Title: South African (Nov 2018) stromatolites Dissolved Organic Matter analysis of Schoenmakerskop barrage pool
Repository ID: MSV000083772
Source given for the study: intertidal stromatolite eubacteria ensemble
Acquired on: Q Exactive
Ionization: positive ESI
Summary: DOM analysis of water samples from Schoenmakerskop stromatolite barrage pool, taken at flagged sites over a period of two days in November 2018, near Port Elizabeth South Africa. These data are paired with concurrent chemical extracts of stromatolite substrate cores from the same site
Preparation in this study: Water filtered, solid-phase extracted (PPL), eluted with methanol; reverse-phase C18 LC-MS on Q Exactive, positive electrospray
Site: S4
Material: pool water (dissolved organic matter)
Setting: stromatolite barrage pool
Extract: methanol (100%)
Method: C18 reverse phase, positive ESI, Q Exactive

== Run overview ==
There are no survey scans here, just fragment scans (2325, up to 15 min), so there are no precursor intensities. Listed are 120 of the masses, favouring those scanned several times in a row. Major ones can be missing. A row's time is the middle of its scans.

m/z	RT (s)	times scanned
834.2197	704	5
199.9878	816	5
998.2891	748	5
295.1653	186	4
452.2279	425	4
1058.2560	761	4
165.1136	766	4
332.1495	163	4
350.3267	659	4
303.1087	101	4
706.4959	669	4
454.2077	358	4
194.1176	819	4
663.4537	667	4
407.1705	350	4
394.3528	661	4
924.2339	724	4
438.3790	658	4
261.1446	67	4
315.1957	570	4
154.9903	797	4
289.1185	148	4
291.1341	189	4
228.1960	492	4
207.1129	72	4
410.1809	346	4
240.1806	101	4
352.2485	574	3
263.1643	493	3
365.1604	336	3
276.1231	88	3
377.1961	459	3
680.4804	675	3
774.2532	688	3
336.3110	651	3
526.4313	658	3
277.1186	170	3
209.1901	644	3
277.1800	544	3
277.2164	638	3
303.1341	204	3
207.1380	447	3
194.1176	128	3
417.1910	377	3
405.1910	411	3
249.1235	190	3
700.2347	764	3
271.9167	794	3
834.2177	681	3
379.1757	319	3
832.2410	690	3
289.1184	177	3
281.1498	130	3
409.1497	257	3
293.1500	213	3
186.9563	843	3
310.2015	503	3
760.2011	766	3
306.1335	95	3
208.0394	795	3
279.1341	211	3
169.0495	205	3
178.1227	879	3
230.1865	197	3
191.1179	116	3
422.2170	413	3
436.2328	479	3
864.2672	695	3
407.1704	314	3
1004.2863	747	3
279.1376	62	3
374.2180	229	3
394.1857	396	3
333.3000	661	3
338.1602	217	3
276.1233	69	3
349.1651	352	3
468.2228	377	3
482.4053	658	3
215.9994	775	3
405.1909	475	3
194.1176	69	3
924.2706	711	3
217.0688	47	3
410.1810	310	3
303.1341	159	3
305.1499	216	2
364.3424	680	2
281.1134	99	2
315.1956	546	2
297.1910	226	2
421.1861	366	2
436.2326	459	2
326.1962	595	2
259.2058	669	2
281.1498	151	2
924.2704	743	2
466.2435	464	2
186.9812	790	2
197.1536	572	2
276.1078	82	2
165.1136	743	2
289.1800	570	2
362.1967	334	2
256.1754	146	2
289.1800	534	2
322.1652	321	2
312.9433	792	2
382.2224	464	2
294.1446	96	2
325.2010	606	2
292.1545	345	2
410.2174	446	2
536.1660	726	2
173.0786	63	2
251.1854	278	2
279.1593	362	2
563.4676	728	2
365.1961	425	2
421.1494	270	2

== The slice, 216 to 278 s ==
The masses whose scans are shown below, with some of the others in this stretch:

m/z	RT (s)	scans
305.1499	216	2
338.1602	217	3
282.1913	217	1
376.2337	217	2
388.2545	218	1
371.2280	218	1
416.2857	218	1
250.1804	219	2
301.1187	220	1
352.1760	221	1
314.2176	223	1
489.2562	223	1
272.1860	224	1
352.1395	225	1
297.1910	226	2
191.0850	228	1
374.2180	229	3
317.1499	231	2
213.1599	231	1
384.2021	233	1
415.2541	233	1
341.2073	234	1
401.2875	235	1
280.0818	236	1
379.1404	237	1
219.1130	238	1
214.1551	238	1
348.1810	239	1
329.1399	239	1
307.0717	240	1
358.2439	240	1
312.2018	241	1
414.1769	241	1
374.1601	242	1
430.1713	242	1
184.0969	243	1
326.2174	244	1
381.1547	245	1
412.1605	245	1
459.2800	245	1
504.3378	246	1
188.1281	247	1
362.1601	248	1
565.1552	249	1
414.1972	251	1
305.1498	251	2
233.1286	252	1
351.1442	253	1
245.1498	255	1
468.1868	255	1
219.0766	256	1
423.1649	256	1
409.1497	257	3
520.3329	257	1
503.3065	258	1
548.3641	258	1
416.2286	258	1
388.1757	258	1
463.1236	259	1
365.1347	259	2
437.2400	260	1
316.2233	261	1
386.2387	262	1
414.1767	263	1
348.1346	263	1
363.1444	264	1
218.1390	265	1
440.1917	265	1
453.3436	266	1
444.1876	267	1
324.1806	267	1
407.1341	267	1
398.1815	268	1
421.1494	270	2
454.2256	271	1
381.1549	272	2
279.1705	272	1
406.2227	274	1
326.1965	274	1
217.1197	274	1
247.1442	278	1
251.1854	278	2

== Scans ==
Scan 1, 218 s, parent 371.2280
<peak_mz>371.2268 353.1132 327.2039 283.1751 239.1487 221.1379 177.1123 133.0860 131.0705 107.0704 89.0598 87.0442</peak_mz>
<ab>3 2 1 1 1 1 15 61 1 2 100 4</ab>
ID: C16H34O9, seen as [M+H]+; assigned to Octaethylene glycol, OCCOCCOCCOCCOCCOCCOCCOCCO. Confidence 0.92. Likely class: Organooxygen compounds.
Chance of each structure for C16H34O9 [M+H]+: 0.92 Octaethylene glycol, OCCOCCOCCOCCOCCOCCOCCOCCO | 0.08 none of these
Peak assignments: 87.0442 C4H7O2+ | 89.0598 C4H9O2+ (*CCOCCO) | 133.0860 C6H13O3+ (*CCOCCOCCO) | 177.1123 C8H17O4+ (*CCOCCOCCOCCO) | 371.2268 C16H35O9+ precursor

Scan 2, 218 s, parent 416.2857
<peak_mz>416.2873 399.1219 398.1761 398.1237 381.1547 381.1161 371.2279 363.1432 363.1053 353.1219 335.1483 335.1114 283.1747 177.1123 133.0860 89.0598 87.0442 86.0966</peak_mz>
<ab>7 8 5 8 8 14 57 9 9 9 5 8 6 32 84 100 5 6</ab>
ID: C18H42NO9+; most likely C18H38O9 as [M+NH4]+. No structure assigned. Confidence 0.94. Likely class: Organooxygen compounds.
Peak assignments: 87.0442 C4H7O2+ | 89.0598 C4H9O2+ | 133.0860 C6H13O3+ | 177.1123 C8H17O4+ | 283.1747 C12H27O7+ | 371.2279 C16H35O9+ (C2H7N lost) | 416.2873 C18H42NO9+ precursor

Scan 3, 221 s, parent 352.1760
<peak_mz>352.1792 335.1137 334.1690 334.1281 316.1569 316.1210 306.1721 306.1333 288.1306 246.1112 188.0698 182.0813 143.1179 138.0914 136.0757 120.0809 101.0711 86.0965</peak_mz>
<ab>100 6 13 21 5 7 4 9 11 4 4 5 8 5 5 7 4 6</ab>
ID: Losses from the precursor: C2H6O to 306.1333. Fragments with one fitting formula: 143.1179 C7H15N2O+, 138.0914 C8H12NO+, 136.0757 C8H10NO+, 120.0809 C8H10N+, 101.0711 C4H9N2O+, 86.0965 C5H12N+. Often a marker: 136.0757 (tyrosine immonium), 120.0809 (phenylalanine immonium), 86.0965 (leucine or isoleucine immonium); isomers are possible. No formula scored well. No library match.

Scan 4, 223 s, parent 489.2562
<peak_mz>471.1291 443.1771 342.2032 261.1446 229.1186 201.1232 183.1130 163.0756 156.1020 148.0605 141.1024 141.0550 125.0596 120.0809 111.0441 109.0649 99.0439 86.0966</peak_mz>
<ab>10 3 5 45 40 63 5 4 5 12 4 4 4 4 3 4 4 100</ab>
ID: C21H37N4O9+; most likely C21H36N4O9 as [M+H]+. No structure assigned. Confidence 0.94. Likely class: Polypeptides.
Peak assignments: 86.0966 C5H12N+ | 99.0439 C5H7O2+ | 148.0605 C5H10NO4+ | 156.1020 C8H14NO2+ | 183.1130 C9H15N2O2+ | 201.1232 C9H17N2O3+ | 229.1186 C10H17N2O4+ | 261.1446 C11H21N2O5+ | 342.2032 C16H28N3O5+

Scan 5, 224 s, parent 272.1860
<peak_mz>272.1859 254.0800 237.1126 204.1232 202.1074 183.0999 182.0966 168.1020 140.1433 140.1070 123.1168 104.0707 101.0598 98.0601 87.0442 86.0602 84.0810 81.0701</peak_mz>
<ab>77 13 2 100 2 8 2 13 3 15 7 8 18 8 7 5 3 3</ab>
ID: Best ion formula, uncertain: C14H26NO4+. Confidence 0.80.
Peak assignments: 86.0602 C4H8NO+ | 87.0442 C4H7O2+ | 98.0601 C5H8NO+ | 101.0598 C5H9O2+ | 104.0707 C4H10NO2+ | 123.1168 C9H15+ | 140.1070 C8H14NO+ | 168.1020 C9H14NO2+ | 204.1232 C9H18NO4+ (C5H8 lost) | 272.1859 C14H26NO4+ precursor

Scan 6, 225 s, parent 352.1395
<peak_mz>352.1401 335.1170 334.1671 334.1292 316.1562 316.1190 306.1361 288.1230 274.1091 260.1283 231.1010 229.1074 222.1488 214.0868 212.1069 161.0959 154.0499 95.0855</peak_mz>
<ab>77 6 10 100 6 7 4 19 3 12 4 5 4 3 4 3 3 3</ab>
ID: The ion is C17H22NO7+. Confidence 0.93.
Peak assignments: 229.1074 C11H17O5+ | 260.1283 C15H18NO3+ (C2H4O4 lost) | 288.1230 C16H18NO4+ (CH2O2 + H2O lost) | 334.1292 C17H20NO6+ (H2O lost) | 352.1401 C17H22NO7+ precursor

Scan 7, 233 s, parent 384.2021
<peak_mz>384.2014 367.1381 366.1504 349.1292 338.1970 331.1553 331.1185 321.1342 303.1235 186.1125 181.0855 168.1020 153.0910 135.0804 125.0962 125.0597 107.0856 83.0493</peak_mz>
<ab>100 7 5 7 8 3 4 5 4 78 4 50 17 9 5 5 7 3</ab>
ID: C19H30NO7+; most likely C19H29NO7 as [M+H]+. No structure assigned. Confidence 0.94.
Peak assignments: 107.0856 C8H11+ | 125.0597 C7H9O2+ | 125.0962 C8H13O+ | 135.0804 C9H11O+ | 153.0910 C9H13O2+ | 168.1020 C9H14NO2+ | 181.0855 C10H13O3+ | 186.1125 C9H16NO3+ | 303.1235 C17H19O5+ | 321.1342 C17H21O6+ | 338.1970 C18H28NO5+ (CH2O2 lost) | 384.2014 C19H30NO7+ precursor

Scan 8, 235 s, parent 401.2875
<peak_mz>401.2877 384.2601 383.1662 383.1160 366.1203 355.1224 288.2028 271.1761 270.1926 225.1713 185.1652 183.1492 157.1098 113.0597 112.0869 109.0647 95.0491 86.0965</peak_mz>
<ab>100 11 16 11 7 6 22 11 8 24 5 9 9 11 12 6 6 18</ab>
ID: C18H37N6O4+; most likely C18H36N6O4 as [M+H]+. No structure assigned. Confidence 0.81.
Chance of each structure for C18H36N6O4 [M+H]+: 0.29 Ile-Arg-Ile, CCC(C)C(N)C(=O)NC(CCCN=C(N)N)C(=O)NC(C(=O)O)C(C)CC | 0.14 Ile-Arg-Leu, CCC(C)C(N)C(=O)NC(CCCN=C(N)N)C(=O)NC(CC(C)C)C(=O)O | 0.06 Leu-Arg-Leu, CC(C)CC(N)C(=O)NC(CCCN=C(N)N)C(=O)NC(CC(C)C)C(=O)O | 0.06 Leu-Arg-Ile, CCC(C)C(NC(=O)C(CCCN=C(N)N)NC(=O)C(N)CC(C)C)C(=O)O | 0.45 none of these
Peak assignments: 86.0965 C5H12N+ | 95.0491 C6H7O+ | 109.0647 C7H9O+ | 112.0869 C5H10N3+ | 113.0597 C6H9O2+ | 183.1492 C10H19N2O+ | 185.1652 C10H21N2O+ | 225.1713 C11H21N4O+ | 270.1926 C12H24N5O2+ | 271.1761 C12H23N4O3+ | 288.2028 C12H26N5O3+ | 384.2601 C18H34N5O4+ (NH3 lost) | 401.2877 C18H37N6O4+ precursor

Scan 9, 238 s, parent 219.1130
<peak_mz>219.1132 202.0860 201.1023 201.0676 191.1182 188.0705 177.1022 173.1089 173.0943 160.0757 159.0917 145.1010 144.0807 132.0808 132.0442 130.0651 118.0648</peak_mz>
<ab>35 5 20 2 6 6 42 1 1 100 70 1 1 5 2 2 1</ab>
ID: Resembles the [M+H]+ spectrum of C5:0 Serotonin (CCCCC(=O)NCCc1c[nH]c2ccc(O)cc12, m/z 261.1598); the precursor differs by -C3H6. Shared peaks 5, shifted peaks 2. That gives C12H14N2O2 ([M+H]+). Treat the relationship as a lead only.
Peak assignments: 132.0442 C8H6NO+ (C4H9NO lost) | 132.0808 C9H10N+ (C3H5NO2 lost) | 159.0917 C10H11N2+ (C2H4O2 lost) | 160.0757 C10H10NO+ (C2H5NO lost) | 177.1022 C10H13N2O+ (C2H2O lost) | 201.1023 C12H13N2O+ (H2O lost) | 202.0860 C12H12NO2+ (NH3 lost) | 219.1132 C12H15N2O2+ precursor

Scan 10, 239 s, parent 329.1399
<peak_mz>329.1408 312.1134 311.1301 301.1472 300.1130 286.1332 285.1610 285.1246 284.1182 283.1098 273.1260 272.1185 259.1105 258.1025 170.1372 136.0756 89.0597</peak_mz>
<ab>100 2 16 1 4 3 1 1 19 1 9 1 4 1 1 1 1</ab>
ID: The ion is C20H17N4O+. Confidence 1.00.
Peak assignments: 136.0756 C8H10NO+ | 258.1025 C17H12N3+ (C3H5NO lost) | 259.1105 C17H13N3+• | 272.1185 C18H14N3+ (C2H3NO lost) | 273.1260 C18H15N3+• | 284.1182 C19H14N3+ (CH3NO lost) | 286.1332 C19H16N3+ (HNCO lost) | 300.1130 C19H14N3O+ (CH3N lost) | 311.1301 C20H15N4+ (H2O lost) | 312.1134 C20H14N3O+ (NH3 lost) | 329.1408 C20H17N4O+ precursor

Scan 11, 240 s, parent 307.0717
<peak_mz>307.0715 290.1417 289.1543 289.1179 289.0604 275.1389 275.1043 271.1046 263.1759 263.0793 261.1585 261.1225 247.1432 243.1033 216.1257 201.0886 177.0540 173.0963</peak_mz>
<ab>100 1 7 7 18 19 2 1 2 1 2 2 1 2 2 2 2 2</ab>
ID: Losses from the precursor: H2O to 289.0604. No formula scored well. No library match.

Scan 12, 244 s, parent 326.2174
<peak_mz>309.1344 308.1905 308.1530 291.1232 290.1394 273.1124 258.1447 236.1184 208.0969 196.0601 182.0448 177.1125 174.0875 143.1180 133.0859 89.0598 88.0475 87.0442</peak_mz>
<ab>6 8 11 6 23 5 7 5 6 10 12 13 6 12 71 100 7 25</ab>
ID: C14H32NO7+; most likely C14H28O7 as [M+NH4]+. No structure assigned. Confidence 0.95.
Chance of each structure: 0.18 21-Crown-7, C1COCCOCCOCCOCCOCCOCCO1 as [M+NH4]+ | 0.10 C=COCCOCCOCCOCCOCCOCCO as [M+NH4]+ | 0.04 NCCOCCOCCOCCOCCOCCOCCO as [M+H]+ | 0.68 none of these
Peak assignments: 87.0442 C4H7O2+ | 89.0598 C4H9O2+ | 133.0859 C6H13O3+ | 177.1125 C8H17O4+

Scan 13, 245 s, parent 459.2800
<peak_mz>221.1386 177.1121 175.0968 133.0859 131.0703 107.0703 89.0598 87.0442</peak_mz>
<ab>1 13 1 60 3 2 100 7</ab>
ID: The ion is C20H43O11+. Confidence 0.99. Likely class: Organooxygen compounds.
Peak assignments: 87.0442 C4H7O2+ | 89.0598 C4H9O2+ | 133.0859 C6H13O3+ | 177.1121 C8H17O4+

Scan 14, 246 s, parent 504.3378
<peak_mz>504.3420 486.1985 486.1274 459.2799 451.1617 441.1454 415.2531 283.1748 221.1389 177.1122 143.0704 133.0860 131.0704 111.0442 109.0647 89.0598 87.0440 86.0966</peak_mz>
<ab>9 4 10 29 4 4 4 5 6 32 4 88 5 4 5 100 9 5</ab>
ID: C22H50NO11+; most likely C22H46O11 as [M+NH4]+. No structure assigned. Confidence 0.91. Likely class: Organooxygen compounds.
Chance of each structure for C22H46O11 [M+NH4]+: 0.57 CCOCCOCCOCCOCCOCCOCCOCCOCCOCCOCCO | 0.03 OCCOCCOCCOCCOCCCCOCCOCCOCCOCCOCCO | 0.40 none of these
Peak assignments: 87.0440 C4H7O2+ | 89.0598 C4H9O2+ | 109.0647 C7H9O+ | 131.0704 C6H11O3+ | 133.0860 C6H13O3+ | 177.1122 C8H17O4+ | 221.1389 C10H21O5+ | 283.1748 C12H27O7+ | 415.2531 C18H39O10+ (C4H11NO lost) | 459.2799 C20H43O11+ (C2H7N lost) | 504.3420 C22H50NO11+ precursor

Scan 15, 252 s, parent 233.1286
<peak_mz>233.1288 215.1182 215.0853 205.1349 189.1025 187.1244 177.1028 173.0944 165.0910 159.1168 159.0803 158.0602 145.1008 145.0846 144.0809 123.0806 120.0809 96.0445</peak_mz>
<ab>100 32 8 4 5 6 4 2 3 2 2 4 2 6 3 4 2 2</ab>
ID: C13H17N2O2+; most likely C13H16N2O2 as [M+H]+. No structure assigned. Confidence 0.76.
Peak assignments: 96.0445 C5H6NO+ | 120.0809 C8H10N+ | 123.0806 C8H11O+ | 144.0809 C10H10N+ (C3H7NO2 lost) | 145.1008 C11H13+ (C2H4N2O2 lost) | 158.0602 C10H8NO+ (C3H9NO lost) | 159.0803 C11H11O+ (C2H6N2O lost) | 159.1168 C12H15+ (CH2N2O2 lost) | 165.0910 C10H13O2+ (C3H4N2 lost) | 177.1028 C10H13N2O+ (C3H4O lost) | 189.1025 C11H13N2O+ (C2H4O lost) | 215.1182 C13H15N2O+ (H2O lost) | 233.1288 C13H17N2O2+ precursor

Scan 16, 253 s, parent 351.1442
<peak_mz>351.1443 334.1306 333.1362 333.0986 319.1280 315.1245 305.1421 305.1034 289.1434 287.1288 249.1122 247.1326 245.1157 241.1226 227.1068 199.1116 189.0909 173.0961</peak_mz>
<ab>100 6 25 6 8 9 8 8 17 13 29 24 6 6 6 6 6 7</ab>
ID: C18H23O7+; most likely C18H22O7 as [M+H]+. No structure assigned. Confidence 0.93.
Chance of each structure for C18H22O7 [M+H]+: 0.10 CCc1oc(=O)cc2c1CC1OC(=O)C3(C)C(O)C(O)C(O)C2(C)C13 | 0.07 CC(C)c1oc(=O)cc2c1C(O)C1OC(=O)C3CC(O)C(O)C2(C)C31 | 0.83 none of these
Peak assignments: 173.0961 C12H13O+ | 189.0909 C12H13O2+ | 199.1116 C14H15O+ | 227.1068 C15H15O2+ | 241.1226 C16H17O2+ | 247.1326 C15H19O3+ | 249.1122 C14H17O4+ | 289.1434 C17H21O4+ (CH2O3 lost) | 351.1443 C18H23O7+ precursor

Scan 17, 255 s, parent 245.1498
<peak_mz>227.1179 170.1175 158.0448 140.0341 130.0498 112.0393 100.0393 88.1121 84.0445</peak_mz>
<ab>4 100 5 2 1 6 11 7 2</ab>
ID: C11H21N2O4+; most likely C11H20N2O4 as [M+H]+. No structure assigned. Confidence 1.00. Likely class: Carboxylic acids and derivatives.
Chance of each structure for C11H20N2O4 [M+H]+: 0.43 2-[[4-(3-methylbutylamino)-4-oxobutanoyl]amino]acetic acid, CC(C)CCNC(=O)CCC(=O)NCC(=O)O | 0.32 2-[[4-oxo-4-(pentylamino)butanoyl]amino]acetic acid, CCCCCNC(=O)CCC(=O)NCC(=O)O | 0.25 none of these
Peak assignments: 88.1121 C5H14N+ | 100.0393 C4H6NO2+ | 112.0393 C5H6NO2+ | 158.0448 C6H8NO4+ (C5H13N lost) | 170.1175 C9H16NO2+ (C2H5NO2 lost)

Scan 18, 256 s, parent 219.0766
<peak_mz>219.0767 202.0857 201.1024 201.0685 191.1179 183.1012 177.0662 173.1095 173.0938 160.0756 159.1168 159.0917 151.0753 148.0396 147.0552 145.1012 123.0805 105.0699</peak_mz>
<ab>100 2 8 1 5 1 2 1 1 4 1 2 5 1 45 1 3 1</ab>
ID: C11H11N2O3+; most likely C11H10N2O3 as [M+H]+. No structure assigned. Confidence 0.82.
Chance of each structure for C11H10N2O3 [M+H]+: 0.10 O=C(O)CCn1cnc2ccccc2c1=O | 0.90 none of these
Peak assignments: 123.0805 C8H11O+ (C3N2O2 lost) | 147.0552 C8H7N2O+ (C3H4O2 lost) | 151.0753 C9H11O2+ (C2N2O lost) | 160.0756 C10H10NO+ (CHNO2 lost) | 219.0767 C11H11N2O3+ precursor

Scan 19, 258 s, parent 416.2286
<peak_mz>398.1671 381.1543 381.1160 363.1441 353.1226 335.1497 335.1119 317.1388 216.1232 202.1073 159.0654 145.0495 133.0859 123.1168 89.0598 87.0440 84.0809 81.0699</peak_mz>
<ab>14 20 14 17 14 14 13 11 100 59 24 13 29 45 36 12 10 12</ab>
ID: Fragments with one fitting formula: 159.0654 C7H11O4+, 145.0495 C6H9O4+, 133.0859 C6H13O3+, 123.1168 C9H15+, 89.0598 C4H9O2+, 87.0440 C4H7O2+, 84.0809 C5H10N+, 81.0699 C6H9+. Often a marker: 133.0859 (polyethylene glycol unit), 89.0598 (polyethylene glycol unit); isomers are possible. Candidate ion formulas, none certain: C20H34NO8+ 0.41. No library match.

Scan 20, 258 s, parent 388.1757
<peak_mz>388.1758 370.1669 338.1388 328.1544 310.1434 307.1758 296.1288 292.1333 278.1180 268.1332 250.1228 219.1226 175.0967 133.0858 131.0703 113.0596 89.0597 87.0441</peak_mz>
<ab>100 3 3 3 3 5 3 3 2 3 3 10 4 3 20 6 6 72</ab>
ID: The ion is C21H26NO6+. Confidence 0.96.
Peak assignments: 87.0441 C4H7O2+ | 113.0596 C6H9O2+ | 131.0703 C6H11O3+ | 175.0967 C8H15O4+ | 219.1226 C10H19O5+ | 250.1228 C17H16NO+ | 268.1332 C17H18NO2+ | 328.1544 C19H22NO4+ (C2H4O2 lost) | 338.1388 C20H20NO4+ | 388.1758 C21H26NO6+ precursor

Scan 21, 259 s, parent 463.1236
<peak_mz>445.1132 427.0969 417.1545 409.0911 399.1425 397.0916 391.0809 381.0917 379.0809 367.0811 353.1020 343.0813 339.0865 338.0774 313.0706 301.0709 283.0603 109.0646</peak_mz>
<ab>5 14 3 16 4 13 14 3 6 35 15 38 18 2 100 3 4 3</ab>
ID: The ion is C22H23O11+. Confidence 1.00. Likely class: Flavonoids.
Peak assignments: 313.0706 C17H13O6+ | 339.0865 C19H15O6+ | 343.0813 C18H15O7+ | 353.1020 C20H17O6+ | 367.0811 C20H15O7+ | 379.0809 C21H15O7+ | 391.0809 C22H15O7+ | 397.0916 C21H17O8+ | 409.0911 C22H17O8+ (3 H2O lost) | 445.1132 C22H21O10+ (H2O lost)

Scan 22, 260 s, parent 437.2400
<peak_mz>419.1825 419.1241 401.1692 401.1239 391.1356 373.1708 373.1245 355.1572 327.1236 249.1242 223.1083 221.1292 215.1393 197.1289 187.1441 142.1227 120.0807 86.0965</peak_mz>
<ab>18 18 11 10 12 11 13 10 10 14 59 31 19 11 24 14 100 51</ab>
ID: Fragments with one fitting formula: 142.1227 C8H16NO+, 120.0807 C8H10N+, 86.0965 C5H12N+. Often a marker: 120.0807 (phenylalanine immonium), 86.0965 (leucine or isoleucine immonium); isomers are possible. No formula scored well. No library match.

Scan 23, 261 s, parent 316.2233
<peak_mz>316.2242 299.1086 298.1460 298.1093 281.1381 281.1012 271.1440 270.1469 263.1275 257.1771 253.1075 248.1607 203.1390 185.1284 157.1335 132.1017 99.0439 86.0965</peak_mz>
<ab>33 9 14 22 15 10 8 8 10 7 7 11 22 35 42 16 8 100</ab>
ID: Losses from the precursor: C5H8 to 248.1607. Fragments with one fitting formula: 157.1335 C8H17N2O+, 132.1017 C6H14NO2+, 99.0439 C5H7O2+, 86.0965 C5H12N+. Often a marker: 86.0965 (leucine or isoleucine immonium); isomers are possible. Candidate ion formulas, none certain: C15H30N3O4+ 0.32. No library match.

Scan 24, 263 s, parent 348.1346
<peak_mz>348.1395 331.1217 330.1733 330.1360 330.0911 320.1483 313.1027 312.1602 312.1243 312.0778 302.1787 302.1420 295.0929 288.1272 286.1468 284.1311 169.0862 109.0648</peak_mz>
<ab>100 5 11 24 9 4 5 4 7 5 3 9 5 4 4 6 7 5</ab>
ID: Fragments with one fitting formula: 169.0862 C9H13O3+, 109.0648 C7H9O+. No formula scored well. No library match.

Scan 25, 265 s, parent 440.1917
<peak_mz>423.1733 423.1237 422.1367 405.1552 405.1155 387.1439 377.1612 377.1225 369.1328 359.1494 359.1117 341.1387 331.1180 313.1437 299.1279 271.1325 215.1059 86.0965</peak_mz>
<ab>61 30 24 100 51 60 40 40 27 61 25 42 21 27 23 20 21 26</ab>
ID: The ion is C21H30NO9+. A better scan would help confirm this. Confidence 0.97.
Peak assignments: 215.1059 C14H15O2+ | 271.1325 C17H19O3+ | 299.1279 C18H19O4+ | 313.1437 C19H21O4+ | 331.1180 C18H19O6+ | 341.1387 C20H21O5+ | 359.1117 C19H19O7+ | 359.1494 C20H23O6+ | 369.1328 C21H21O6+ | 377.1225 C19H21O8+ | 387.1439 C21H23O7+ (2 H2O + NH3 lost) | 405.1552 C21H25O8+ (H2O + NH3 lost)

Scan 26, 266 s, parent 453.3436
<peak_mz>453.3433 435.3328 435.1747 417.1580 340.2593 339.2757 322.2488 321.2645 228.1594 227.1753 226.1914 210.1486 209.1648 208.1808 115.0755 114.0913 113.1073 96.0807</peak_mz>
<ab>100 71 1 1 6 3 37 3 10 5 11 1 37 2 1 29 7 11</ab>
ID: The ion is C24H45N4O4+. Confidence 0.99. Likely class: Lactams.
Peak assignments: 96.0807 C6H10N+ | 113.1073 C6H13N2+ | 114.0913 C6H12NO+ | 209.1648 C12H21N2O+ | 226.1914 C12H24N3O+ | 227.1753 C12H23N2O2+ | 228.1594 C12H22NO3+ | 322.2488 C18H32N3O2+ | 339.2757 C18H35N4O2+ | 340.2593 C18H34N3O3+ | 435.3328 C24H43N4O3+ (H2O lost) | 453.3433 C24H45N4O4+ precursor

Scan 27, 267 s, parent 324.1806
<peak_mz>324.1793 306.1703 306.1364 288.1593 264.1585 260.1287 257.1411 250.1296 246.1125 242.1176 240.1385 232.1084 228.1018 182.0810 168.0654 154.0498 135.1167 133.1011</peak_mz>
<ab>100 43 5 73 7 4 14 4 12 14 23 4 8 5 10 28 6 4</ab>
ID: C17H26NO5+; most likely C17H25NO5 as [M+H]+. No structure assigned. Confidence 0.97.
Peak assignments: 133.1011 C10H13+ | 135.1167 C10H15+ | 154.0498 C7H8NO3+ | 168.0654 C8H10NO3+ | 182.0810 C9H12NO3+ | 228.1018 C14H14NO2+ | 240.1385 C16H18NO+ | 242.1176 C15H16NO2+ | 246.1125 C14H16NO3+ | 257.1411 C16H19NO2+• | 260.1287 C15H18NO3+ | 264.1585 C15H22NO3+ (C2H4O2 lost) | 288.1593 C17H22NO3+ (2 H2O lost) | 306.1703 C17H24NO4+ (H2O lost) | 324.1793 C17H26NO5+ precursor

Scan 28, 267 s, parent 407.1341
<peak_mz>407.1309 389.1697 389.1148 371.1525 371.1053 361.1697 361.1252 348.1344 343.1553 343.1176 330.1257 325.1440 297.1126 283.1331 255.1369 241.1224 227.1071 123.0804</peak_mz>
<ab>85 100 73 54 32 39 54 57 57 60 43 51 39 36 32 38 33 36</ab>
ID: Losses from the precursor: CH2O2 + H2O to 343.1176. Fragments with one fitting formula: 123.0804 C8H11O+. No formula scored well. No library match.

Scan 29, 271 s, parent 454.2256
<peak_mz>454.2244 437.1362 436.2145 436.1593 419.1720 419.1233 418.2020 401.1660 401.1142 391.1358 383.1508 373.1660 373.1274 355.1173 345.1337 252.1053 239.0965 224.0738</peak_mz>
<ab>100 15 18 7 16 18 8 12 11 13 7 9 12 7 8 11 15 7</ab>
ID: Best ion formula, uncertain: C17H37NNaO11+. This ion alone may not settle the call.

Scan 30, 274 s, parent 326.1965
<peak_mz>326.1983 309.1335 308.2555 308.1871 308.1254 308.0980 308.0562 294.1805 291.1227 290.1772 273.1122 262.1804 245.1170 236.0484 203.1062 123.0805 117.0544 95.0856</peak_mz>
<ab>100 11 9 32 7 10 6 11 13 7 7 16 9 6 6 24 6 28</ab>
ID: Losses from the precursor: CH2O2 + H2O to 262.1804. Fragments with one fitting formula: 123.0805 C8H11O+, 117.0544 C5H9O3+, 95.0856 C7H11+. No formula scored well. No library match.

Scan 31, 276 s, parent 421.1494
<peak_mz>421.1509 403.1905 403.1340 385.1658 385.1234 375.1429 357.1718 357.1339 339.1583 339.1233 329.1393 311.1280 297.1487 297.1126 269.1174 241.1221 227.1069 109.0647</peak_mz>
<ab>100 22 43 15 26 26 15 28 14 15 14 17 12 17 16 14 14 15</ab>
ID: The ion is C21H25O9+. Confidence 0.92.
Peak assignments: 109.0647 C7H9O+ | 227.1069 C15H15O2+ | 241.1221 C16H17O2+ | 269.1174 C17H17O3+ | 297.1126 C18H17O4+ | 297.1487 C19H21O3+ | 311.1280 C19H19O4+ | 339.1233 C20H19O5+ | 357.1339 C20H21O6+ (CH2O2 + H2O lost) | 375.1429 C20H23O7+ (CH2O2 lost) | 421.1509 C21H25O9+ precursor

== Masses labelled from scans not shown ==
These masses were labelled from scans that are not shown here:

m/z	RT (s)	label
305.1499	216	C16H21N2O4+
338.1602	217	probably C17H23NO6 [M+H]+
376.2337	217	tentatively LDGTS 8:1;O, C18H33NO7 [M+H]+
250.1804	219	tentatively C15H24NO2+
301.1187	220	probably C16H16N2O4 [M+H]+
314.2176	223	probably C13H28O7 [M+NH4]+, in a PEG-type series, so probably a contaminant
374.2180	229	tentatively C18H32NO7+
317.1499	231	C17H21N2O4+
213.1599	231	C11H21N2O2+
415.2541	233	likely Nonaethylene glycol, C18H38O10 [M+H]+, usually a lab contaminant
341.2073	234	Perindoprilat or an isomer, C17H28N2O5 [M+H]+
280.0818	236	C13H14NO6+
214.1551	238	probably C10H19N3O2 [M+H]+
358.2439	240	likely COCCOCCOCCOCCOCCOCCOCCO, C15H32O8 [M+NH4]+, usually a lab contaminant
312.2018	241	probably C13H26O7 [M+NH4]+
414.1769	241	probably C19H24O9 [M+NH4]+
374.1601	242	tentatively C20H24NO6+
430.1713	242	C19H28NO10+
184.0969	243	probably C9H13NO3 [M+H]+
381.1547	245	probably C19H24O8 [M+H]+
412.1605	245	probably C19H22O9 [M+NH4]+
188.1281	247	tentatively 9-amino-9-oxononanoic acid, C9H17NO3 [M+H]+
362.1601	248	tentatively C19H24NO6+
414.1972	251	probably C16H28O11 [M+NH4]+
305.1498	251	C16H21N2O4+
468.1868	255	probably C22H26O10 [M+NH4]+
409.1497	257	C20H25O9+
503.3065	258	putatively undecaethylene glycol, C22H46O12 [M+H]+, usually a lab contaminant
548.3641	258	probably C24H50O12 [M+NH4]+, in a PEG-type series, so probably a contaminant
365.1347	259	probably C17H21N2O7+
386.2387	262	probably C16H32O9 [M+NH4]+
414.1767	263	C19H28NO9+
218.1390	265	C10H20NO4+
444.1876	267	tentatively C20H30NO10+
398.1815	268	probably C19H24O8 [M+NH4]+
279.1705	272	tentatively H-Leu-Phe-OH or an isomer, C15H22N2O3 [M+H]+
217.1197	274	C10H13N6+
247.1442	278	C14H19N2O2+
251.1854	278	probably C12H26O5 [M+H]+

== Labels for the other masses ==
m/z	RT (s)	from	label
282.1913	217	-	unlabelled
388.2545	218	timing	probably [M+NH4]+ of the molecule that gives 371.2280 (Octaethylene glycol), usually a lab contaminant
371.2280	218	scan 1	Octaethylene glycol, C16H34O9 [M+H]+, usually a lab contaminant
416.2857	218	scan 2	probably C18H38O9 [M+NH4]+, in a PEG-type series, so probably a contaminant
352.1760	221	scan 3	unlabelled
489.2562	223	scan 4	probably C21H36N4O9 [M+H]+
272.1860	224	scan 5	tentatively C14H26NO4+
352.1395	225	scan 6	C17H22NO7+
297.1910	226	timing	probably [M+H]+ of the molecule that gives 314.2176 (C13H28O7), in a PEG-type series, so probably a contaminant
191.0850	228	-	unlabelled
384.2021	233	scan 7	probably C19H29NO7 [M+H]+
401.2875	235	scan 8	probably C18H36N6O4 [M+H]+
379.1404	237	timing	probably [M+H-H2O]+ of the molecule that gives 414.1769 (C19H24O9)
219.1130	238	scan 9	probably C12H14N2O2 [M+H]+
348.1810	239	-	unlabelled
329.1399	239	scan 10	C20H17N4O+
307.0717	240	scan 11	unlabelled
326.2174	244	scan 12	probably C14H28O7 [M+NH4]+
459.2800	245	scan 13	C20H43O11+, in a PEG-type series, so probably a contaminant
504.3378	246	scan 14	probably C22H46O11 [M+NH4]+, in a PEG-type series, so probably a contaminant
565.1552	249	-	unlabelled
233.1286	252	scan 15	probably C13H16N2O2 [M+H]+
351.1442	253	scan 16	probably C18H22O7 [M+H]+
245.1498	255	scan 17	probably C11H20N2O4 [M+H]+
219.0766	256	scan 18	probably C11H10N2O3 [M+H]+
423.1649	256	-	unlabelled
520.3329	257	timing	probably [M+NH4]+ of the molecule that gives 503.3065 (putatively undecaethylene glycol), usually a lab contaminant
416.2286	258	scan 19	unlabelled
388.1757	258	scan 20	C21H26NO6+
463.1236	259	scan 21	C22H23O11+
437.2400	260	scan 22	unlabelled
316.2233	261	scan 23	unlabelled
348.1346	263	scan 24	unlabelled
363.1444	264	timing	probably [M+H-H2O]+ of the molecule that gives 398.1815 (C19H24O8)
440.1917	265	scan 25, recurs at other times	probably C21H30NO9+ (perhaps background, or a peak's tail)
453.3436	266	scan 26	C24H45N4O4+
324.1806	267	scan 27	probably C17H25NO5 [M+H]+
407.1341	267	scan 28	unlabelled
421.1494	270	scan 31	C21H25O9+
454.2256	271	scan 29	tentatively C17H37NNaO11+
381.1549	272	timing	probably [M+H]+ of the molecule that gives 398.1815 (C19H24O8)
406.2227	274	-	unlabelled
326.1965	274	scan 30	unlabelled

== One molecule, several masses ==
- At 218 s, 2 masses probably come from one molecule, Octaethylene glycol (C16H34O9), usually a lab contaminant: 371.2280 [M+H]+ and 388.2545 [M+NH4]+.
- At 223 s, 2 masses probably come from one molecule, C13H28O7, in a PEG-type series, so probably a contaminant: 314.2176 [M+NH4]+ and 297.1910 [M+H]+.
- At 241 s, 2 masses probably come from one molecule, C19H24O9: 414.1769 [M+NH4]+ and 379.1404 [M+H-H2O]+.
- At 258 s, 2 masses probably come from one molecule, putatively undecaethylene glycol (C22H46O12), usually a lab contaminant: 503.3065 [M+H]+ and 520.3329 [M+NH4]+.
- At 268 s, 3 masses probably come from one molecule, C19H24O8: 398.1815 [M+NH4]+, 381.1549 [M+H]+ and 363.1444 [M+H-H2O]+.